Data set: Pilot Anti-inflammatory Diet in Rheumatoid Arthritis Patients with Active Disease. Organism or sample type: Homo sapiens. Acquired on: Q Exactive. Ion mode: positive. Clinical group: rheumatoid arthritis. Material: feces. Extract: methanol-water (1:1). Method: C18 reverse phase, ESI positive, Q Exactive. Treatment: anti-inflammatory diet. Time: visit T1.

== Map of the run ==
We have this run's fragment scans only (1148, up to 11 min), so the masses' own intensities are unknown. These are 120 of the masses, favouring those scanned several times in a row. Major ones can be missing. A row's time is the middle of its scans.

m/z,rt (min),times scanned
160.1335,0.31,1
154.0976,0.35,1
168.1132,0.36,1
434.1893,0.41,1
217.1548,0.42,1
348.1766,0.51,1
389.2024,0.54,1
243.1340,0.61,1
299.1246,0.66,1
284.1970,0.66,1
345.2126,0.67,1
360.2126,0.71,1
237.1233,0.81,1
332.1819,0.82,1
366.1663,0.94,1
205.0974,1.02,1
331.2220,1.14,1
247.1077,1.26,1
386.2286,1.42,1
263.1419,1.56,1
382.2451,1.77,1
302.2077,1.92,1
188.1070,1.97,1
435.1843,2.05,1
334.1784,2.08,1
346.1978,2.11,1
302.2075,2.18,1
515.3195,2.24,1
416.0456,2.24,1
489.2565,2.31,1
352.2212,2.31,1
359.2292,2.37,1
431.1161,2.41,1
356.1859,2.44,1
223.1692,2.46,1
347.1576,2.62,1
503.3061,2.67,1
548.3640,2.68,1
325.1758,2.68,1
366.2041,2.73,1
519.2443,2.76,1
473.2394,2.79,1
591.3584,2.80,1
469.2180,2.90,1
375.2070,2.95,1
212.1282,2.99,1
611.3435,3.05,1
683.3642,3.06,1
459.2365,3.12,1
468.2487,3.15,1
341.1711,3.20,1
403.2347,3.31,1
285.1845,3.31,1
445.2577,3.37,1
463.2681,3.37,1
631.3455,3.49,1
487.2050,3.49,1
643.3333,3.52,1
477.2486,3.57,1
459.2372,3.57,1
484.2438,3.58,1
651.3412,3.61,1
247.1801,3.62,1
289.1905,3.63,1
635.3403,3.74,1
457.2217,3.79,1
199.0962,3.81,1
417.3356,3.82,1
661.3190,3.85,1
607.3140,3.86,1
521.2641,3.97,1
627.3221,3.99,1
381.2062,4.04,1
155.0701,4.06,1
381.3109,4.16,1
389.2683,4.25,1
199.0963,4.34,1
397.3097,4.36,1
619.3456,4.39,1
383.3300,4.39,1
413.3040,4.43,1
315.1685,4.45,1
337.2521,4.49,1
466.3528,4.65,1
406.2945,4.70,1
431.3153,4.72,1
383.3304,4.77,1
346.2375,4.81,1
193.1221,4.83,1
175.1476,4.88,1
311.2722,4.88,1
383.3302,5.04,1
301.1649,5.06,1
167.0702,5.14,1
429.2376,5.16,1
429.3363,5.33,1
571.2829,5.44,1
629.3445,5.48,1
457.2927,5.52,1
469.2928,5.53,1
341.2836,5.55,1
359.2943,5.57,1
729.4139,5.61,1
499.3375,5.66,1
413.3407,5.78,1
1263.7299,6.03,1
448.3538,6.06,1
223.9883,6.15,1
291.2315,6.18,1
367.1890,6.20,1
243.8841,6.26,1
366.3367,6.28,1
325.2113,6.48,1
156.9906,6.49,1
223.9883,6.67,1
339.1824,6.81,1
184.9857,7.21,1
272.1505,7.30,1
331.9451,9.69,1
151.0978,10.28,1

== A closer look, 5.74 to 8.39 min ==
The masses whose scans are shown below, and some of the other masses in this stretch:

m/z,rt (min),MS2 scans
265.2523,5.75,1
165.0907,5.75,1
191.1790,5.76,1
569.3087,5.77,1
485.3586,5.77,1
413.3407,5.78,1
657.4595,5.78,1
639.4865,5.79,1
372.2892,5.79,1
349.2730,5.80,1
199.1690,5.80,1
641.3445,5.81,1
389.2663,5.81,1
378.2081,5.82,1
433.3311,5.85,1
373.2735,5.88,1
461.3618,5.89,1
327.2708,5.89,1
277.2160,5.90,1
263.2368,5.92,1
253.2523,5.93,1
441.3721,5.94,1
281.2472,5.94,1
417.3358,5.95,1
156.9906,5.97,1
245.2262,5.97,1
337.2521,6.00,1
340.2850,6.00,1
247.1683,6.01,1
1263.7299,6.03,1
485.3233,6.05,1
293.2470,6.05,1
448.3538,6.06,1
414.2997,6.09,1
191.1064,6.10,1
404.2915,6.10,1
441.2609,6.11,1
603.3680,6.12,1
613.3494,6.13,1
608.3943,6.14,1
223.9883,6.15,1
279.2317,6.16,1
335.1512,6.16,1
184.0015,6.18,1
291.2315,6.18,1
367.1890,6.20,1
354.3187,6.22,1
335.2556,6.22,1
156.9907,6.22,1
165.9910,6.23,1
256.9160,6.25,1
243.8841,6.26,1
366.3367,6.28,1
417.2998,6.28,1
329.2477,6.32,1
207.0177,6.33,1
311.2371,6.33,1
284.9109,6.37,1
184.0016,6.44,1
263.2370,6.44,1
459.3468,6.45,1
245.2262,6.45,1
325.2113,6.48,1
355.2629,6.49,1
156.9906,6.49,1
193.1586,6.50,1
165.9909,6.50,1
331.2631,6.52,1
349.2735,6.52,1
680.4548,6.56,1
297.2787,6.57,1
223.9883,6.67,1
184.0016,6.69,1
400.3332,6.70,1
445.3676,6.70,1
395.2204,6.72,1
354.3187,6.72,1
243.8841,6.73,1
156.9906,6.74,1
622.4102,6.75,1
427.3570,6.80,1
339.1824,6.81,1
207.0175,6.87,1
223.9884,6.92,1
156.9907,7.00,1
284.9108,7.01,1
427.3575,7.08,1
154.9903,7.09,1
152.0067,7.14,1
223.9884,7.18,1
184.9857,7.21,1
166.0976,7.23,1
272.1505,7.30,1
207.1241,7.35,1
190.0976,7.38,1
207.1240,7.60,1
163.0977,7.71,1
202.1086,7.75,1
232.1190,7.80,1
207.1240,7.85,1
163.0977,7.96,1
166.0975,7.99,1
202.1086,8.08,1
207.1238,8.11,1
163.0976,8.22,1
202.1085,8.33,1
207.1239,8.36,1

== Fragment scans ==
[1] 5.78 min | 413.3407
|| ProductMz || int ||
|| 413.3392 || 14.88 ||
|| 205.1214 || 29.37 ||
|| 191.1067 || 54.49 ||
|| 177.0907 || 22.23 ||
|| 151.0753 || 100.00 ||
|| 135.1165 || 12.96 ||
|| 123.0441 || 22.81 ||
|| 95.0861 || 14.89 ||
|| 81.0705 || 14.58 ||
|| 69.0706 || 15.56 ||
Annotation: [M+H]+ of C28H44O2; a weak lead is CC(C)=CCCC(C)CCCC(C)=CCCC1(C)CCc2cc(O)c(C)c(C)c2O1 or something close to it. Confidence 0.51. Class: Prenol lipids.
Annotated peaks: 413.3392 = C28H45O2+ precursor; 191.1067 = C12H15O2+; 177.0907 = C11H13O2+; 151.0753 = C9H11O2+; 135.1165 = C10H15+; 123.0441 = C7H7O2+; 95.0861 = C7H11+; 81.0705 = C6H9+; 69.0706 = C5H9+
Chance of each structure for C28H44O2 [M+H]+: 0.31 CC(C)=CCCC(C)CCCC(C)=CCCC1(C)CCc2cc(O)c(C)c(C)c2O1; 0.18 CC(=CCCC1(C)CCc2c(C)c(O)cc(C)c2O1)CCC=C(C)CCCC(C)C; 0.04 C=CC(C(C)CCC=C(C)CCCC(C)C)C1(C)CCc2c(C)c(O)cc(C)c2O1; 0.47 other

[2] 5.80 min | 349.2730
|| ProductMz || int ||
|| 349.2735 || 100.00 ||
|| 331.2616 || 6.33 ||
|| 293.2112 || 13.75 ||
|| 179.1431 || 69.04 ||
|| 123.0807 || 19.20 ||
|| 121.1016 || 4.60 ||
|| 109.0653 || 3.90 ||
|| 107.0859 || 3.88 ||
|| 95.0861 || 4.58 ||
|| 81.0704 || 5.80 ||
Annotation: Composition C22H37O3+; not identified further. A better scan would help confirm this. Confidence 0.95.
Annotated peaks: 349.2735 = C22H37O3+ precursor; 293.2112 = C18H29O3+ loss of C4H8; 179.1431 = C12H19O+ loss of C10H18O2; 123.0807 = C8H11O+; 121.1016 = C9H13+; 109.0653 = C7H9O+; 107.0859 = C8H11+; 95.0861 = C7H11+; 81.0704 = C6H9+
Chance of each structure for C22H36O3 [M+H]+: 0.37 12,15-Epoxy-13,14-dimethyleicosa-10,12,14-trienoic acid, CCCCCc1oc(C=CCCCCCCCCC(=O)O)c(C)c1C; 0.63 other

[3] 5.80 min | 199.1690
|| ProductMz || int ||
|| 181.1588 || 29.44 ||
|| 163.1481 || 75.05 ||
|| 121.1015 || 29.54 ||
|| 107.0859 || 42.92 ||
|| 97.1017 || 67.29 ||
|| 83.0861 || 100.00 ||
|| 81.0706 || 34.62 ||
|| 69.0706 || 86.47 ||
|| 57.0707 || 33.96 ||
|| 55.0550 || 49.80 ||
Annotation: Composition C12H23O2+; not identified further. Confidence 1.00.
Annotated peaks: 181.1588 = C12H21O+ loss of H2O; 163.1481 = C12H19+ loss of 2 H2O; 121.1015 = C9H13+; 107.0859 = C8H11+; 97.1017 = C7H13+ loss of C5H10O2; 83.0861 = C6H11+ loss of C6H12O2; 81.0706 = C6H9+ loss of C6H14O2; 69.0706 = C5H9+ loss of C7H14O2; 57.0707 = C4H9+ loss of C8H14O2; 55.0550 = C4H7+ loss of C8H16O2

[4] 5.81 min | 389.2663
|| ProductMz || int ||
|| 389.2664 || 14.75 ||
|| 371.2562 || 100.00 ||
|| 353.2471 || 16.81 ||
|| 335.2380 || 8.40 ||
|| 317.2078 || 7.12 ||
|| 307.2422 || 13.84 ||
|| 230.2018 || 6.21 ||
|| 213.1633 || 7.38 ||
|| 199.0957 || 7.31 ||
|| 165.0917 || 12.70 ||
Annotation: Best ion formula, uncertain: C22H38NaO4+. Confidence 0.63.
Annotated peaks: 389.2664 = C22H38NaO4+ precursor; 371.2562 = C22H36NaO3+ loss of H2O; 213.1633 = C16H21+; 165.0917 = C10H13O2+

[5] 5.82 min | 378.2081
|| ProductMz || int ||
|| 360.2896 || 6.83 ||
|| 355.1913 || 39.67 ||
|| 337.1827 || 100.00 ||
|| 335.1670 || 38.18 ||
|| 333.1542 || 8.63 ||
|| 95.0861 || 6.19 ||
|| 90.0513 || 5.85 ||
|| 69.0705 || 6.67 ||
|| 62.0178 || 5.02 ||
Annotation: Low-mass fragments fit 95.0861 C7H11+, 69.0705 C5H9+.

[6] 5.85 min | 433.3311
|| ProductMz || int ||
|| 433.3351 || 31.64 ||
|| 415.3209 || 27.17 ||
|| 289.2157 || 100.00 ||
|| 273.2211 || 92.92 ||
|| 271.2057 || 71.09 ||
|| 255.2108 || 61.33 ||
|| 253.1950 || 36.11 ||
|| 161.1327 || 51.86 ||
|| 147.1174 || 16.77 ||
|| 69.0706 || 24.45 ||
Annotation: Composition C27H45O4+; not identified further. Confidence 1.00.
Annotated peaks: 433.3351 = C27H45O4+ precursor; 415.3209 = C27H43O3+ loss of H2O; 289.2157 = C19H29O2+ loss of C8H16O2; 273.2211 = C19H29O+ loss of C8H16O3; 271.2057 = C19H27O+ loss of C8H18O3; 255.2108 = C19H27+ loss of C8H18O4; 161.1327 = C12H17+; 147.1174 = C11H15+; 69.0706 = C5H9+

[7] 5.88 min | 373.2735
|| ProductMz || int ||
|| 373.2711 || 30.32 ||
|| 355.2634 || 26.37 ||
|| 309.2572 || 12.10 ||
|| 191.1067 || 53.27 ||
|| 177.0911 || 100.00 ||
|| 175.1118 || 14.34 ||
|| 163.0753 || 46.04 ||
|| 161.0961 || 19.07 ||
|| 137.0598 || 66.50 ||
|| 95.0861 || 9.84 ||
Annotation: Composition C24H37O3+; not identified further. Confidence 1.00.
Annotated peaks: 373.2711 = C24H37O3+ precursor; 355.2634 = C24H35O2+ loss of H2O; 309.2572 = C23H33+ loss of CH2O2 + H2O; 191.1067 = C12H15O2+ loss of C12H22O; 177.0911 = C11H13O2+ loss of C13H24O; 175.1118 = C12H15O+ loss of C12H22O2; 163.0753 = C10H11O2+; 161.0961 = C11H13O+; 137.0598 = C8H9O2+; 95.0861 = C7H11+

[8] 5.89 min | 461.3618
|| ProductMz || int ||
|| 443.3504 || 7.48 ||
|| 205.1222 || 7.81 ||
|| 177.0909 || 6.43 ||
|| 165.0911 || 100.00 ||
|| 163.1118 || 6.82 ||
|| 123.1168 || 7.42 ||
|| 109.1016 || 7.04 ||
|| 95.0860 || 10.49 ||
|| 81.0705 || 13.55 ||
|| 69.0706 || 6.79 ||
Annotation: Composition C29H49O4+; not identified further. Confidence 1.00. Class: Prenol lipids.
Annotated peaks: 205.1222 = C13H17O2+; 177.0909 = C11H13O2+; 165.0911 = C10H13O2+; 163.1118 = C11H15O+; 123.1168 = C9H15+; 109.1016 = C8H13+; 95.0860 = C7H11+; 81.0705 = C6H9+; 69.0706 = C5H9+

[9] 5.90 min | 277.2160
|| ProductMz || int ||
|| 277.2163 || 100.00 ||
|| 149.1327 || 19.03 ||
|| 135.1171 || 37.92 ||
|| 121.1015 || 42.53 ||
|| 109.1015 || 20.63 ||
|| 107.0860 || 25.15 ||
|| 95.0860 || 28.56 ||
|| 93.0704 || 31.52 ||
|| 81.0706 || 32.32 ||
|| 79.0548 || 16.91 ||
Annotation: Composition C18H29O2+; not identified further. Confidence 1.00.
Annotated peaks: 277.2163 = C18H29O2+ precursor; 149.1327 = C11H17+ loss of C7H12O2; 135.1171 = C10H15+ loss of C8H14O2; 121.1015 = C9H13+ loss of C9H16O2; 109.1015 = C8H13+ loss of C10H16O2; 107.0860 = C8H11+ loss of C10H18O2; 95.0860 = C7H11+ loss of C11H18O2; 93.0704 = C7H9+ loss of C11H20O2; 81.0706 = C6H9+ loss of C12H20O2; 79.0548 = C6H7+ loss of C12H22O2

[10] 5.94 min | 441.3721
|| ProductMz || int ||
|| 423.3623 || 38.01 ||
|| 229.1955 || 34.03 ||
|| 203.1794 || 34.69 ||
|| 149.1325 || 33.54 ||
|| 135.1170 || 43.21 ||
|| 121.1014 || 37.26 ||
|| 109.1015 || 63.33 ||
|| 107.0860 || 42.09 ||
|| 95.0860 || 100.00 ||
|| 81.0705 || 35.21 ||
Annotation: Composition C30H49O2+; not identified further. Confidence 1.00. Class: Prenol lipids.
Annotated peaks: 423.3623 = C30H47O+ loss of H2O; 229.1955 = C17H25+; 203.1794 = C15H23+; 149.1325 = C11H17+; 135.1170 = C10H15+; 121.1014 = C9H13+; 109.1015 = C8H13+; 107.0860 = C8H11+; 95.0860 = C7H11+; 81.0705 = C6H9+

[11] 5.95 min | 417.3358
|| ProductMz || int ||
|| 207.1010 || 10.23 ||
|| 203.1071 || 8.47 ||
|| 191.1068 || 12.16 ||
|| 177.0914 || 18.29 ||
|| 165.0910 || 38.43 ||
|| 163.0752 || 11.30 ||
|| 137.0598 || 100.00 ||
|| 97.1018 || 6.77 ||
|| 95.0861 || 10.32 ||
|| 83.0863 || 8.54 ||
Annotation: Composition C27H45O3+; not identified further. Confidence 0.99.
Annotated peaks: 207.1010 = C12H15O3+; 203.1071 = C13H15O2+; 191.1068 = C12H15O2+; 177.0914 = C11H13O2+; 165.0910 = C10H13O2+; 163.0752 = C10H11O2+; 137.0598 = C8H9O2+; 97.1018 = C7H13+; 95.0861 = C7H11+; 83.0863 = C6H11+

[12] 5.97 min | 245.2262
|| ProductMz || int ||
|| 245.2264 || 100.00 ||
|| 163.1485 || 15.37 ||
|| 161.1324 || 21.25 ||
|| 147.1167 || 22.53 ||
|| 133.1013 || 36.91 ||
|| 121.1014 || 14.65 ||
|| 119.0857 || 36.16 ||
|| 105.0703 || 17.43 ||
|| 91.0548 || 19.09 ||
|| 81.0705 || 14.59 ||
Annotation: Composition C18H29+; not identified further. Confidence 1.00.
Annotated peaks: 245.2264 = C18H29+ precursor; 163.1485 = C12H19+ loss of C6H10; 161.1324 = C12H17+ loss of C6H12; 147.1167 = C11H15+ loss of C7H14; 133.1013 = C10H13+ loss of C8H16; 121.1014 = C9H13+ loss of C9H16; 119.0857 = C9H11+ loss of C9H18; 105.0703 = C8H9+ loss of C10H20; 91.0548 = C7H7+ loss of C11H22; 81.0705 = C6H9+ loss of C12H20

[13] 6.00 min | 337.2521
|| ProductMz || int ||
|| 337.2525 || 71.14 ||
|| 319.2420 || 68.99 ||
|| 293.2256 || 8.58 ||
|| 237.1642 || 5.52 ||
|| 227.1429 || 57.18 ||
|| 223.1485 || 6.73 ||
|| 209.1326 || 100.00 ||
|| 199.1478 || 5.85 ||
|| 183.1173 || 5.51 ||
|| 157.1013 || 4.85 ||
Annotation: Best ion formula, uncertain: C24H33O+. Confidence 0.84.
Annotated peaks: 337.2525 = C24H33O+ precursor; 319.2420 = C24H31+ loss of H2O; 293.2256 = C22H29+ loss of C2H4O; 237.1642 = C18H21+ loss of C6H12O; 227.1429 = C16H19O+ loss of C8H14; 223.1485 = C17H19+ loss of C7H14O; 209.1326 = C16H17+ loss of C8H16O; 199.1478 = C15H19+ loss of C9H14O; 183.1173 = C14H15+ loss of C10H18O; 157.1013 = C12H13+ loss of C12H20O

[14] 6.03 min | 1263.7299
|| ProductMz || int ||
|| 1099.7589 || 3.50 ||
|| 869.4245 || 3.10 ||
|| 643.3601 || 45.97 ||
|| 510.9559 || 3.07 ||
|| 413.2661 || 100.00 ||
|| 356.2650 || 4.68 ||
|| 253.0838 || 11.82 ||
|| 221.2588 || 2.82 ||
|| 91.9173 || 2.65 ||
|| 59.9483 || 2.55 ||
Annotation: Best ion formula, uncertain: C76H104NaO14+. This ion alone may not settle the call. Confidence 0.70.
Annotated peaks: 413.2661 = C24H38NaO4+; 253.0838 = C14H14NaO3+

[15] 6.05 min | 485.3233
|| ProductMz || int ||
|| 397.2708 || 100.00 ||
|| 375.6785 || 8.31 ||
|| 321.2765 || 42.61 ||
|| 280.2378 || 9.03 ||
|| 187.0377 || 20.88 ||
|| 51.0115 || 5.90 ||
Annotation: Formula candidates: C28H46NaO5+ 0.09.

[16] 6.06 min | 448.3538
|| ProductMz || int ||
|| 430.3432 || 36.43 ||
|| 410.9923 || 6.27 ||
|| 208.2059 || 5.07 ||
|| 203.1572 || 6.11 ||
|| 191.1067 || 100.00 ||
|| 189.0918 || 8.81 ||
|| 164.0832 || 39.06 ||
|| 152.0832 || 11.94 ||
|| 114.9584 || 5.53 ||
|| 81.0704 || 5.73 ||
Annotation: Neutral losses: H2O to 430.3432. Formula candidates: C26H46N3O3+ 0.82. If right, neutral C26H45N3O3, [M+H]+. If C26H46N3O3+: assigned product ions: 430.3432 C26H44N3O2+, 208.2059 C14H26N+, 191.1067 C12H15O2+, 189.0918 C12H13O2+, 81.0704 C6H9+.

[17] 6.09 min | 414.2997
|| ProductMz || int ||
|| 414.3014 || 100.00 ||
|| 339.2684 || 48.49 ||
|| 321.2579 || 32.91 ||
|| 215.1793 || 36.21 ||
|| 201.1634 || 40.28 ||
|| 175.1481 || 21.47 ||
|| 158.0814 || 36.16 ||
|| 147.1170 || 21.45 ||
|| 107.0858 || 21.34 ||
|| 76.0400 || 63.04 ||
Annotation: Level 2: Glycoursodeoxycholic acid | C26H43NO5 | [M+H-2H2O]+ | CC(CCC(=O)NCC(=O)O)C1CCC2C3C(O)CC4CC(O)CCC4(C)C3CCC12C. Belongs to Steroids and steroid derivatives.
Annotated peaks: 414.3014 = C26H40NO3+ precursor; 339.2684 = C24H35O+ loss of C2H5NO2; 321.2579 = C24H33+ loss of C2H7NO3; 215.1793 = C16H23+ loss of C10H17NO3; 201.1634 = C15H21+; 175.1481 = C13H19+; 158.0814 = C7H12NO3+ (*C(C)CCC(=O)NCC(=O)O); 147.1170 = C11H15+; 107.0858 = C8H11+; 76.0400 = C2H6NO2+

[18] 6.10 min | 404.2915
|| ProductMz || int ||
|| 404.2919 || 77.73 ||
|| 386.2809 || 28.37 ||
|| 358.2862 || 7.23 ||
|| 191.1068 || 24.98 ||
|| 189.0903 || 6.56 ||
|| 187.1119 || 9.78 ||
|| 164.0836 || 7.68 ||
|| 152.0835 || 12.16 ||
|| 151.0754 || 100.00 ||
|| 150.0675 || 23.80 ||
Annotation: Neutral losses: H2O to 386.2809. Formula candidates: C23H38N3O3+ 0.76. If right, neutral C23H37N3O3, [M+H]+. If C23H38N3O3+: fragments: 386.2809 C23H36N3O2+, 358.2862 C22H36N3O+, 191.1068 C12H15O2+, 187.1119 C13H15O+, 151.0754 C9H11O2+.

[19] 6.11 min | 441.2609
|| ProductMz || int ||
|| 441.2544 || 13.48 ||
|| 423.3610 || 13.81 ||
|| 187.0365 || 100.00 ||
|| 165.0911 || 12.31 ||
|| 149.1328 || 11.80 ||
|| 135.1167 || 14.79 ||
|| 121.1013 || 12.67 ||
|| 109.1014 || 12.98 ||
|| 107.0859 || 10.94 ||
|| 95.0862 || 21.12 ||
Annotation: Likely formula C25H38O5 ([M+Na]+, ion C25H38NaO5+). Confidence 0.75.
Annotated peaks: 187.0365 = C9H8NaO3+; 165.0911 = C10H13O2+; 149.1328 = C11H17+; 135.1167 = C10H15+; 121.1013 = C9H13+; 109.1014 = C8H13+; 107.0859 = C8H11+; 95.0862 = C7H11+

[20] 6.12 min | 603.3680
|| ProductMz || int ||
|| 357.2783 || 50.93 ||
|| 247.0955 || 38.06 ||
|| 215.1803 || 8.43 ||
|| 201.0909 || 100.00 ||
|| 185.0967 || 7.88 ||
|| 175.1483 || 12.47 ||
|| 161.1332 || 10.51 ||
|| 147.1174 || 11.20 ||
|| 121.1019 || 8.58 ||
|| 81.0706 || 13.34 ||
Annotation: Best ion formula, uncertain: C38H51O6+. Confidence 0.72.
Annotated peaks: 357.2783 = C24H37O2+; 215.1803 = C16H23+; 201.0909 = C13H13O2+; 185.0967 = C13H13O+; 175.1483 = C13H19+; 161.1332 = C12H17+; 147.1174 = C11H15+; 121.1019 = C9H13+; 81.0706 = C6H9+

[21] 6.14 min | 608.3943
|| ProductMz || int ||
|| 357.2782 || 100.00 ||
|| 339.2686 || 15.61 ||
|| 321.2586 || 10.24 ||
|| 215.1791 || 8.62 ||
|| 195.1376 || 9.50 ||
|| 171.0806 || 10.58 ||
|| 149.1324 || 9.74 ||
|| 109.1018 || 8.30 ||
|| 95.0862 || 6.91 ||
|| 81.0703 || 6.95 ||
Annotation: Formula candidates: C37H54NO6+ 0.66. If C37H54NO6+: fragment formulas: 357.2782 C24H37O2+, 339.2686 C24H35O+, 321.2586 C24H33+, 215.1791 C16H23+, 195.1376 C12H19O2+, 171.0806 C12H11O+, 149.1324 C11H17+, 109.1018 C8H13+, 95.0862 C7H11+, 81.0703 C6H9+.

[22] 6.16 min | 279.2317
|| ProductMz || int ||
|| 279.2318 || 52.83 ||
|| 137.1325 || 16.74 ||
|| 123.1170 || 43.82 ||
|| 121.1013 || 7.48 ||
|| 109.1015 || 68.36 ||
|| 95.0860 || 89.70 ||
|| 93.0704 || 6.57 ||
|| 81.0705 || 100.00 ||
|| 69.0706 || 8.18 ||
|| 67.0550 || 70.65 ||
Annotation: Composition C18H31O2+; not identified further. Confidence 1.00. Class: Fatty Acyls.
Annotated peaks: 279.2318 = C18H31O2+ precursor; 137.1325 = C10H17+ loss of C8H14O2; 123.1170 = C9H15+ loss of C9H16O2; 121.1013 = C9H13+ loss of C9H18O2; 109.1015 = C8H13+ loss of C10H18O2; 95.0860 = C7H11+ loss of C11H20O2; 93.0704 = C7H9+ loss of C11H22O2; 81.0705 = C6H9+ loss of C12H22O2; 69.0706 = C5H9+; 67.0550 = C5H7+

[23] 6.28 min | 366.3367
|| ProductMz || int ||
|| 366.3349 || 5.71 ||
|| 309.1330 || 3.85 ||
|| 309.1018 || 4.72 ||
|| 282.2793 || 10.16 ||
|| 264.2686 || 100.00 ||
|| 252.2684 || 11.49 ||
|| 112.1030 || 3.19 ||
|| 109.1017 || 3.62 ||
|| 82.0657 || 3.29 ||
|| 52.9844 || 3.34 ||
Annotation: A weak lead: Cer 23:1;O2, C23H45NO3, [M+H-H2O]+. Confidence 0.60.
Annotated peaks: 366.3349 = C23H44NO2+ precursor; 282.2793 = C18H36NO+ loss of C5H8O; 264.2686 = C18H34N+ loss of C5H10O2; 252.2684 = C17H34N+ loss of C6H10O2

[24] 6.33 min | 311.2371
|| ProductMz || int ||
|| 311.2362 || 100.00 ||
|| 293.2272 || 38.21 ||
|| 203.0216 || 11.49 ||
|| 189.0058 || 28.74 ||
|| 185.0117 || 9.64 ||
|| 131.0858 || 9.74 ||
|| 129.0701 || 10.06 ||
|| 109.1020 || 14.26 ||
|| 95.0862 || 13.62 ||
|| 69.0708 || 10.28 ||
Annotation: Best ion formula, uncertain: C22H31O+. Confidence 0.69.
Annotated peaks: 311.2362 = C22H31O+ precursor; 293.2272 = C22H29+ loss of H2O; 131.0858 = C10H11+ loss of C12H20O; 129.0701 = C10H9+ loss of C12H22O; 109.1020 = C8H13+; 95.0862 = C7H11+; 69.0708 = C5H9+

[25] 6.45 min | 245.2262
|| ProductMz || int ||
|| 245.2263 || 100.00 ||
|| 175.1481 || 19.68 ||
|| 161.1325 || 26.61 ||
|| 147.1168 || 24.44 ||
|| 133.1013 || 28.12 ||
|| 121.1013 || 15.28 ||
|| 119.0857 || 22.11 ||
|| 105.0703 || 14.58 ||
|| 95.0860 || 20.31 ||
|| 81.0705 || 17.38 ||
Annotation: Composition C18H29+; not identified further. Confidence 1.00.
Annotated peaks: 245.2263 = C18H29+ precursor; 175.1481 = C13H19+ loss of C5H10; 161.1325 = C12H17+ loss of C6H12; 147.1168 = C11H15+ loss of C7H14; 133.1013 = C10H13+ loss of C8H16; 121.1013 = C9H13+ loss of C9H16; 119.0857 = C9H11+ loss of C9H18; 105.0703 = C8H9+ loss of C10H20; 95.0860 = C7H11+ loss of C11H18; 81.0705 = C6H9+ loss of C12H20

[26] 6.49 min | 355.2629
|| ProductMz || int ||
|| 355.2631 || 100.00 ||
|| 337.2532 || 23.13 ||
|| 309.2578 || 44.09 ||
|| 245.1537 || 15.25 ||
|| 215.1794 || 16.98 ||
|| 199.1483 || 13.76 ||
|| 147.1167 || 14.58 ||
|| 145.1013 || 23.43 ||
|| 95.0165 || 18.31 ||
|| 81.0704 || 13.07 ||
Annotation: Composition C24H35O2+; not identified further. Confidence 1.00.
Annotated peaks: 355.2631 = C24H35O2+ precursor; 337.2532 = C24H33O+ loss of H2O; 309.2578 = C23H33+ loss of CH2O2; 245.1537 = C16H21O2+ loss of C8H14; 215.1794 = C16H23+ loss of C8H12O2; 199.1483 = C15H19+ loss of C9H16O2; 147.1167 = C11H15+; 145.1013 = C11H13+; 81.0704 = C6H9+

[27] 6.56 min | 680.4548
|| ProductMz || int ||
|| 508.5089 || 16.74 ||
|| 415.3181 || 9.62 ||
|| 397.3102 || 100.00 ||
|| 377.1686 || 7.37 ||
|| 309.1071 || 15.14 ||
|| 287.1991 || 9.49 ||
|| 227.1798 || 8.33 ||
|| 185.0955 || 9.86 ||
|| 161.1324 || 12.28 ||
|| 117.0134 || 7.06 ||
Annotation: Low-mass fragments fit 161.1324 C12H17+.

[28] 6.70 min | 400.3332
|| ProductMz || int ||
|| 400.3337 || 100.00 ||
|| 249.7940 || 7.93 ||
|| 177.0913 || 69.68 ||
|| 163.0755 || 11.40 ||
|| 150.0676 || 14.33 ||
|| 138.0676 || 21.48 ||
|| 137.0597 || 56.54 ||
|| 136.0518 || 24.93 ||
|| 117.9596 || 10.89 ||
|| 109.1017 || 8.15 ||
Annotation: Low-mass fragments fit 109.1017 C8H13+. Formula candidates: C23H47NO2P+ 0.15.

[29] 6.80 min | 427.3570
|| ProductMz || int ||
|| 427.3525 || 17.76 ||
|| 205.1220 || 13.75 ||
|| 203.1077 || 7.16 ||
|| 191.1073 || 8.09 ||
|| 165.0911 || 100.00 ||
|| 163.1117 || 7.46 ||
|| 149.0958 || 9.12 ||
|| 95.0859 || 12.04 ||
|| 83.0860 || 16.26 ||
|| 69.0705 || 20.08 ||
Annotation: Composition C29H47O2+; not identified further. Confidence 0.99. Class: Prenol lipids.
Annotated peaks: 205.1220 = C13H17O2+; 203.1077 = C13H15O2+; 191.1073 = C12H15O2+; 165.0911 = C10H13O2+; 163.1117 = C11H15O+; 149.0958 = C10H13O+; 95.0859 = C7H11+; 83.0860 = C6H11+; 69.0705 = C5H9+

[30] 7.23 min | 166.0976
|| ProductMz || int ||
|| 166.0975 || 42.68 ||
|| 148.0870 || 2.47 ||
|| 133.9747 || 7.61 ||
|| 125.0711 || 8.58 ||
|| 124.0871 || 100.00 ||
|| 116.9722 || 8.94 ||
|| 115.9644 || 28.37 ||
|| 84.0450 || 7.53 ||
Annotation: Likely formula C8H11N3O ([M+H]+, ion C8H12N3O+). Confidence 0.93.
Annotated peaks: 166.0975 = C8H12N3O+ precursor; 125.0711 = C6H9N2O+ loss of C2H3N; 124.0871 = C6H10N3+ loss of C2H2O; 84.0450 = C4H6NO+ loss of C4H6N2

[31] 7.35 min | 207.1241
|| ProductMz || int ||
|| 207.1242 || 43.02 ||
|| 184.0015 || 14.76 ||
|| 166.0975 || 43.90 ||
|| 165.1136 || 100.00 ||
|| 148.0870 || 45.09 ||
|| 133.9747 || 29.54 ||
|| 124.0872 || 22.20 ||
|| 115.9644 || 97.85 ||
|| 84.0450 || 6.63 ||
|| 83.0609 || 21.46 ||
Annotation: Composition C10H15N4O+; not identified further. Confidence 0.95.
Annotated peaks: 207.1242 = C10H15N4O+ precursor; 166.0975 = C8H12N3O+ loss of C2H3N; 165.1136 = C8H13N4+ loss of C2H2O; 148.0870 = C8H10N3+ loss of C2H5NO; 124.0872 = C6H10N3+ loss of C4H5NO; 84.0450 = C4H6NO+ loss of C6H9N3; 83.0609 = C4H7N2+ loss of C6H8N2O

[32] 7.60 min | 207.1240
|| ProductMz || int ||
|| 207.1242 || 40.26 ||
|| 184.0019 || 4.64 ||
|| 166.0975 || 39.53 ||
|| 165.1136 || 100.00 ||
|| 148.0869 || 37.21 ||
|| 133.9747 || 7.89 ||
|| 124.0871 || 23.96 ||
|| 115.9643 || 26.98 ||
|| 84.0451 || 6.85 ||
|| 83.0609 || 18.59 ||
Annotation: Composition C10H15N4O+; not identified further. Confidence 0.95.
Annotated peaks: 207.1242 = C10H15N4O+ precursor; 166.0975 = C8H12N3O+ loss of C2H3N; 165.1136 = C8H13N4+ loss of C2H2O; 148.0869 = C8H10N3+ loss of C2H5NO; 124.0871 = C6H10N3+ loss of C4H5NO; 84.0451 = C4H6NO+ loss of C6H9N3; 83.0609 = C4H7N2+ loss of C6H8N2O

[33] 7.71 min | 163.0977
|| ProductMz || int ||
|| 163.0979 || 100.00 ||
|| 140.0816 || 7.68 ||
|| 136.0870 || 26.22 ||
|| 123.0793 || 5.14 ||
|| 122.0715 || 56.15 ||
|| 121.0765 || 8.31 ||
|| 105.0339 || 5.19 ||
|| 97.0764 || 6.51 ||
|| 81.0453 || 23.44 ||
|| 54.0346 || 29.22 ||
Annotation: Composition C8H11N4+; not identified further. Confidence 1.00.
Annotated peaks: 163.0979 = C8H11N4+ precursor; 136.0870 = C7H10N3+ loss of HCN; 122.0715 = C6H8N3+ loss of C2H3N; 121.0765 = C7H9N2+ loss of CH2N2; 97.0764 = C5H9N2+ loss of C3H2N2; 81.0453 = C4H5N2+ loss of C4H6N2; 54.0346 = C3H4N+ loss of C5H7N3

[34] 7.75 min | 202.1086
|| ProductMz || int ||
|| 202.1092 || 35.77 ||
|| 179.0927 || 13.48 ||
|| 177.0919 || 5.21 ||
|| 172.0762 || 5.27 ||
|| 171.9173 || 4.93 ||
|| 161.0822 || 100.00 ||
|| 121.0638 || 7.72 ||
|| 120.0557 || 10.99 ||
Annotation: Composition C10H12N5+; not identified further. Confidence 1.00.
Annotated peaks: 202.1092 = C10H12N5+ precursor; 161.0822 = C8H9N4+ loss of C2H3N; 120.0557 = C6H6N3+ loss of C4H6N2

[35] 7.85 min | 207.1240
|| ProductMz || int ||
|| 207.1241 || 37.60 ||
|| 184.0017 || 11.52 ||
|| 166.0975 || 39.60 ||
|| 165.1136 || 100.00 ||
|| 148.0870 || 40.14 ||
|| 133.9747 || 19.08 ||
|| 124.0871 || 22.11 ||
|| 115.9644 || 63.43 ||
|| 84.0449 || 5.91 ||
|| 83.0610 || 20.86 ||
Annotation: Composition C10H15N4O+; not identified further. Confidence 0.95.
Annotated peaks: 207.1241 = C10H15N4O+ precursor; 166.0975 = C8H12N3O+ loss of C2H3N; 165.1136 = C8H13N4+ loss of C2H2O; 148.0870 = C8H10N3+ loss of C2H5NO; 124.0871 = C6H10N3+ loss of C4H5NO; 84.0449 = C4H6NO+ loss of C6H9N3; 83.0610 = C4H7N2+ loss of C6H8N2O

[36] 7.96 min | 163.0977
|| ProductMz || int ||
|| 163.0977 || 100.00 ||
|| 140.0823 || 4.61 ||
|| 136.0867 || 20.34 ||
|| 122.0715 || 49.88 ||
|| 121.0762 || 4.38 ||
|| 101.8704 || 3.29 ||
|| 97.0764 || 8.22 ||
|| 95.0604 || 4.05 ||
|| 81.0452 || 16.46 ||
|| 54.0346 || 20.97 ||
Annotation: Composition C8H11N4+; not identified further. Confidence 1.00.
Annotated peaks: 163.0977 = C8H11N4+ precursor; 136.0867 = C7H10N3+ loss of HCN; 122.0715 = C6H8N3+ loss of C2H3N; 121.0762 = C7H9N2+ loss of CH2N2; 97.0764 = C5H9N2+ loss of C3H2N2; 95.0604 = C5H7N2+ loss of C3H4N2; 81.0452 = C4H5N2+ loss of C4H6N2; 54.0346 = C3H4N+ loss of C5H7N3

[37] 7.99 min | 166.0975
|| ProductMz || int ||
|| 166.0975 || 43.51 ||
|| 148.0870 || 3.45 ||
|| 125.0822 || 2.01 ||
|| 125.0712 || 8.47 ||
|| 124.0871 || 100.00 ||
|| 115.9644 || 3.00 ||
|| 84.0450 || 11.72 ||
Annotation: Likely formula C8H11N3O ([M+H]+, ion C8H12N3O+). Confidence 0.99. Class: Organonitrogen compounds.
Annotated peaks: 166.0975 = C8H12N3O+ precursor; 125.0712 = C6H9N2O+ loss of C2H3N; 124.0871 = C6H10N3+ loss of C2H2O; 84.0450 = C4H6NO+ loss of C4H6N2
Chance of each structure for C8H11N3O [M+H]+: 0.08 N-(2,5-dimethylpyrimidin-4-yl)acetamide, CC(=O)Nc1nc(C)ncc1C (in silico); 0.06 N-(2,6-dimethylpyrimidin-4-yl)acetamide, CC(=O)Nc1cc(C)nc(C)n1 (in silico); 0.06 N-(4,6-dimethylpyrimidin-2-yl)acetamide, CC(=O)Nc1nc(C)cc(C)n1; 0.80 other

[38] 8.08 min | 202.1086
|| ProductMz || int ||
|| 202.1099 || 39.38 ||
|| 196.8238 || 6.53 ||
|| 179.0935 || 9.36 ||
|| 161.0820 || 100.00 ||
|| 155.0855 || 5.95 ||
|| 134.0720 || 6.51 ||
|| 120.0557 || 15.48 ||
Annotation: Composition C10H12N5+; not identified further. Confidence 1.00.
Annotated peaks: 202.1099 = C10H12N5+ precursor; 161.0820 = C8H9N4+ loss of C2H3N; 134.0720 = C7H8N3+ loss of C3H4N2; 120.0557 = C6H6N3+ loss of C4H6N2

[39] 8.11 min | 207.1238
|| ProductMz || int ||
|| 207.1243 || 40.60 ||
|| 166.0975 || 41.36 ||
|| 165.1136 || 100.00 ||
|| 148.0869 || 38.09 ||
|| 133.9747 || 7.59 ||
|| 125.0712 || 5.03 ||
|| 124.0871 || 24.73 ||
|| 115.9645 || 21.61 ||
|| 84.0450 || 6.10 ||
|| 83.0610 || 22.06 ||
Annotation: Composition C10H15N4O+; not identified further. Confidence 1.00.
Annotated peaks: 207.1243 = C10H15N4O+ precursor; 166.0975 = C8H12N3O+ loss of C2H3N; 165.1136 = C8H13N4+ loss of C2H2O; 148.0869 = C8H10N3+ loss of C2H5NO; 125.0712 = C6H9N2O+ loss of C4H6N2; 124.0871 = C6H10N3+ loss of C4H5NO; 84.0450 = C4H6NO+ loss of C6H9N3; 83.0610 = C4H7N2+ loss of C6H8N2O

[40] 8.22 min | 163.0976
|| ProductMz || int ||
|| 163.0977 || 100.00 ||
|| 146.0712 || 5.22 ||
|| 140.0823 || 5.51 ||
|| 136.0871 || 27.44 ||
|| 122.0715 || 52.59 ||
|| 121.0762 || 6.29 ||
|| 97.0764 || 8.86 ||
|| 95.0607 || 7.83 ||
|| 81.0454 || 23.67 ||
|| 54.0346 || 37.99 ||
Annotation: Composition C8H11N4+; not identified further. Confidence 1.00.
Annotated peaks: 163.0977 = C8H11N4+ precursor; 146.0712 = C8H8N3+ loss of NH3; 136.0871 = C7H10N3+ loss of HCN; 122.0715 = C6H8N3+ loss of C2H3N; 121.0762 = C7H9N2+ loss of CH2N2; 97.0764 = C5H9N2+ loss of C3H2N2; 95.0607 = C5H7N2+ loss of C3H4N2; 81.0454 = C4H5N2+ loss of C4H6N2; 54.0346 = C3H4N+ loss of C5H7N3

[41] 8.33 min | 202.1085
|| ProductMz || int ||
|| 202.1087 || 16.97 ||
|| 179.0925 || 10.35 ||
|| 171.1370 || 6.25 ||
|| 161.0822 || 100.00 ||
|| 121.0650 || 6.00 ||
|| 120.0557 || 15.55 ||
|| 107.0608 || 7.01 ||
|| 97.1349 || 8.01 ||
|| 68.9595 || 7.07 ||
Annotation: Composition C10H12N5+; not identified further. Confidence 0.99.
Annotated peaks: 202.1087 = C10H12N5+ precursor; 161.0822 = C8H9N4+ loss of C2H3N; 120.0557 = C6H6N3+ loss of C4H6N2; 107.0608 = C6H7N2+ loss of C4H5N3

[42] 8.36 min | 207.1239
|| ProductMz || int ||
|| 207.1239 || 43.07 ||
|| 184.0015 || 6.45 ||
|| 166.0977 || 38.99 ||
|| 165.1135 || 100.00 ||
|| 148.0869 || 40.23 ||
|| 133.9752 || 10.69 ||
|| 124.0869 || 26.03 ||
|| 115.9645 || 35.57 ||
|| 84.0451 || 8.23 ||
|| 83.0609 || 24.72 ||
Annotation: Composition C10H15N4O+; not identified further. Confidence 0.95.
Annotated peaks: 207.1239 = C10H15N4O+ precursor; 166.0977 = C8H12N3O+ loss of C2H3N; 165.1135 = C8H13N4+ loss of C2H2O; 148.0869 = C8H10N3+ loss of C2H5NO; 124.0869 = C6H10N3+ loss of C4H5NO; 84.0451 = C4H6NO+ loss of C6H9N3; 83.0609 = C4H7N2+ loss of C6H8N2O

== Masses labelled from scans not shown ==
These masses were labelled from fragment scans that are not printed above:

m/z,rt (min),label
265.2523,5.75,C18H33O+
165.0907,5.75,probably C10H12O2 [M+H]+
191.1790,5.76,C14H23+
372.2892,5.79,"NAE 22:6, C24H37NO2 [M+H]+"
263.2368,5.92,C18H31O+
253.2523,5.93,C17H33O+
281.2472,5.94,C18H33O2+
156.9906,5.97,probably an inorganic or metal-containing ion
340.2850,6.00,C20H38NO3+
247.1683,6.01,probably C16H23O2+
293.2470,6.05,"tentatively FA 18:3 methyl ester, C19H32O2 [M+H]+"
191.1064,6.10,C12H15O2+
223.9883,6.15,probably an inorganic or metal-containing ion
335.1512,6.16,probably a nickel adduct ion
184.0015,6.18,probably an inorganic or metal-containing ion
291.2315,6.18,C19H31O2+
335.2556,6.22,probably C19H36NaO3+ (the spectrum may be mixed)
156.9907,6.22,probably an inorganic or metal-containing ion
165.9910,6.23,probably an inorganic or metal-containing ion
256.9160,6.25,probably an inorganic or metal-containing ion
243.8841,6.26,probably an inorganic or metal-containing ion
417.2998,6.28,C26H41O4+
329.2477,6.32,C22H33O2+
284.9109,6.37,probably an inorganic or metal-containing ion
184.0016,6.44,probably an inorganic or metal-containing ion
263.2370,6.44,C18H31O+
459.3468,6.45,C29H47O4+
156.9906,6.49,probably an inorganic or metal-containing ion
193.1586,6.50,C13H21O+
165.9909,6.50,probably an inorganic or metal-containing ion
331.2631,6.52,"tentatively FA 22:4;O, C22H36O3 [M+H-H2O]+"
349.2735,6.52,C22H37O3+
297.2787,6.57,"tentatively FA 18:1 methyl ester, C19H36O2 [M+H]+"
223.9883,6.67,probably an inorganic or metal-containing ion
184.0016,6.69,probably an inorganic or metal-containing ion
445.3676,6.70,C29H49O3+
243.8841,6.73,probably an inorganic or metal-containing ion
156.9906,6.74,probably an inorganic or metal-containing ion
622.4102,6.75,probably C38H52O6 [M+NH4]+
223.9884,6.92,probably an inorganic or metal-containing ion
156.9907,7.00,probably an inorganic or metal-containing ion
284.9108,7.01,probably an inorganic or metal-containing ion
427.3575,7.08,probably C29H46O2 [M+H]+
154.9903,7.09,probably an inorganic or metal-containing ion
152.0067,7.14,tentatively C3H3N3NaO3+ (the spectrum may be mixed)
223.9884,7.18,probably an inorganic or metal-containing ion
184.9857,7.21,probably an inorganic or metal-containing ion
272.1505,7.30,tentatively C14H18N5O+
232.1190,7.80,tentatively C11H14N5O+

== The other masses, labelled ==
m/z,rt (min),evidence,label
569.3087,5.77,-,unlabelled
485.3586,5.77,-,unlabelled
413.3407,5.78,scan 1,"tentatively CC(C)=CCCC(C)CCCC(C)=CCCC1(C)CCc2cc(O)c(C)c(C)c2O1 or an isomer, C28H44O2 [M+H]+"
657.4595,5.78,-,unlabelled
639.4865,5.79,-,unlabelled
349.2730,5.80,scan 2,probably C22H37O3+
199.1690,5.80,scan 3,C12H23O2+
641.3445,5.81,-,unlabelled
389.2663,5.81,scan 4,tentatively C22H38NaO4+
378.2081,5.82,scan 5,unlabelled
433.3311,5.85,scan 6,C27H45O4+
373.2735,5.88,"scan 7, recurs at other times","C24H37O3+ (perhaps background, or a peak's tail)"
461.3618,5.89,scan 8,C29H49O4+
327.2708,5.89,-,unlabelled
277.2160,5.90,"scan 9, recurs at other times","C18H29O2+ (perhaps background, or a peak's tail)"
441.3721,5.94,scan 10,C30H49O2+
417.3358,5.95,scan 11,C27H45O3+
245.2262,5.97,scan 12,C18H29+
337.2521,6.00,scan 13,tentatively C24H33O+
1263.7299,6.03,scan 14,tentatively C76H104NaO14+
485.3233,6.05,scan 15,unlabelled
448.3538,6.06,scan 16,unlabelled
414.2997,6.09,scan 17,"putatively Glycoursodeoxycholic acid, C26H43NO5 [M+H-2H2O]+"
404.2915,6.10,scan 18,unlabelled
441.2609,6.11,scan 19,probably C25H38O5 [M+Na]+
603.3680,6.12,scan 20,tentatively C38H51O6+
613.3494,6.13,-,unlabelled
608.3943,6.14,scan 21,unlabelled
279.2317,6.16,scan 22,C18H31O2+
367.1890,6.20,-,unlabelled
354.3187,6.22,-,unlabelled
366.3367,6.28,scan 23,"tentatively Cer 23:1;O2, C23H45NO3 [M+H-H2O]+"
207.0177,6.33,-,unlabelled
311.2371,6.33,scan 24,tentatively C22H31O+
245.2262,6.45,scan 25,C18H29+
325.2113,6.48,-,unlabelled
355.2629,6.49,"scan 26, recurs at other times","C24H35O2+ (perhaps background, or a peak's tail)"
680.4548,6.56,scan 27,unlabelled
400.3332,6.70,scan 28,unlabelled
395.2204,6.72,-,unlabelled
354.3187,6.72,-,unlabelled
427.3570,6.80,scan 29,C29H47O2+
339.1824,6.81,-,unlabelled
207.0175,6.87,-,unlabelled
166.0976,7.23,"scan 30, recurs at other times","probably C8H11N3O [M+H]+ (perhaps background, or a peak's tail)"
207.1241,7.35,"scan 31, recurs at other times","C10H15N4O+ (perhaps background, or a peak's tail)"
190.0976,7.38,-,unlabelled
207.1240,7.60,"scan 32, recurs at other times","C10H15N4O+ (perhaps background, or a peak's tail)"
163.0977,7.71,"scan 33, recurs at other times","C8H11N4+ (perhaps background, or a peak's tail)"
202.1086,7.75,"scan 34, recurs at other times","C10H12N5+ (perhaps background, or a peak's tail)"
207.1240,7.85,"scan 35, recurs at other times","C10H15N4O+ (perhaps background, or a peak's tail)"
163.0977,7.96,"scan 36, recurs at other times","C8H11N4+ (perhaps background, or a peak's tail)"
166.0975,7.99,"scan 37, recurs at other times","probably C8H11N3O [M+H]+ (perhaps background, or a peak's tail)"
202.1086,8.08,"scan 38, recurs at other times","C10H12N5+ (perhaps background, or a peak's tail)"
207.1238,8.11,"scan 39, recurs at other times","C10H15N4O+ (perhaps background, or a peak's tail)"
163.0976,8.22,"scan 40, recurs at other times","C8H11N4+ (perhaps background, or a peak's tail)"
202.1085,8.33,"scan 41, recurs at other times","C10H12N5+ (perhaps background, or a peak's tail)"
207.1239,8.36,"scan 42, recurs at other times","C10H15N4O+ (perhaps background, or a peak's tail)"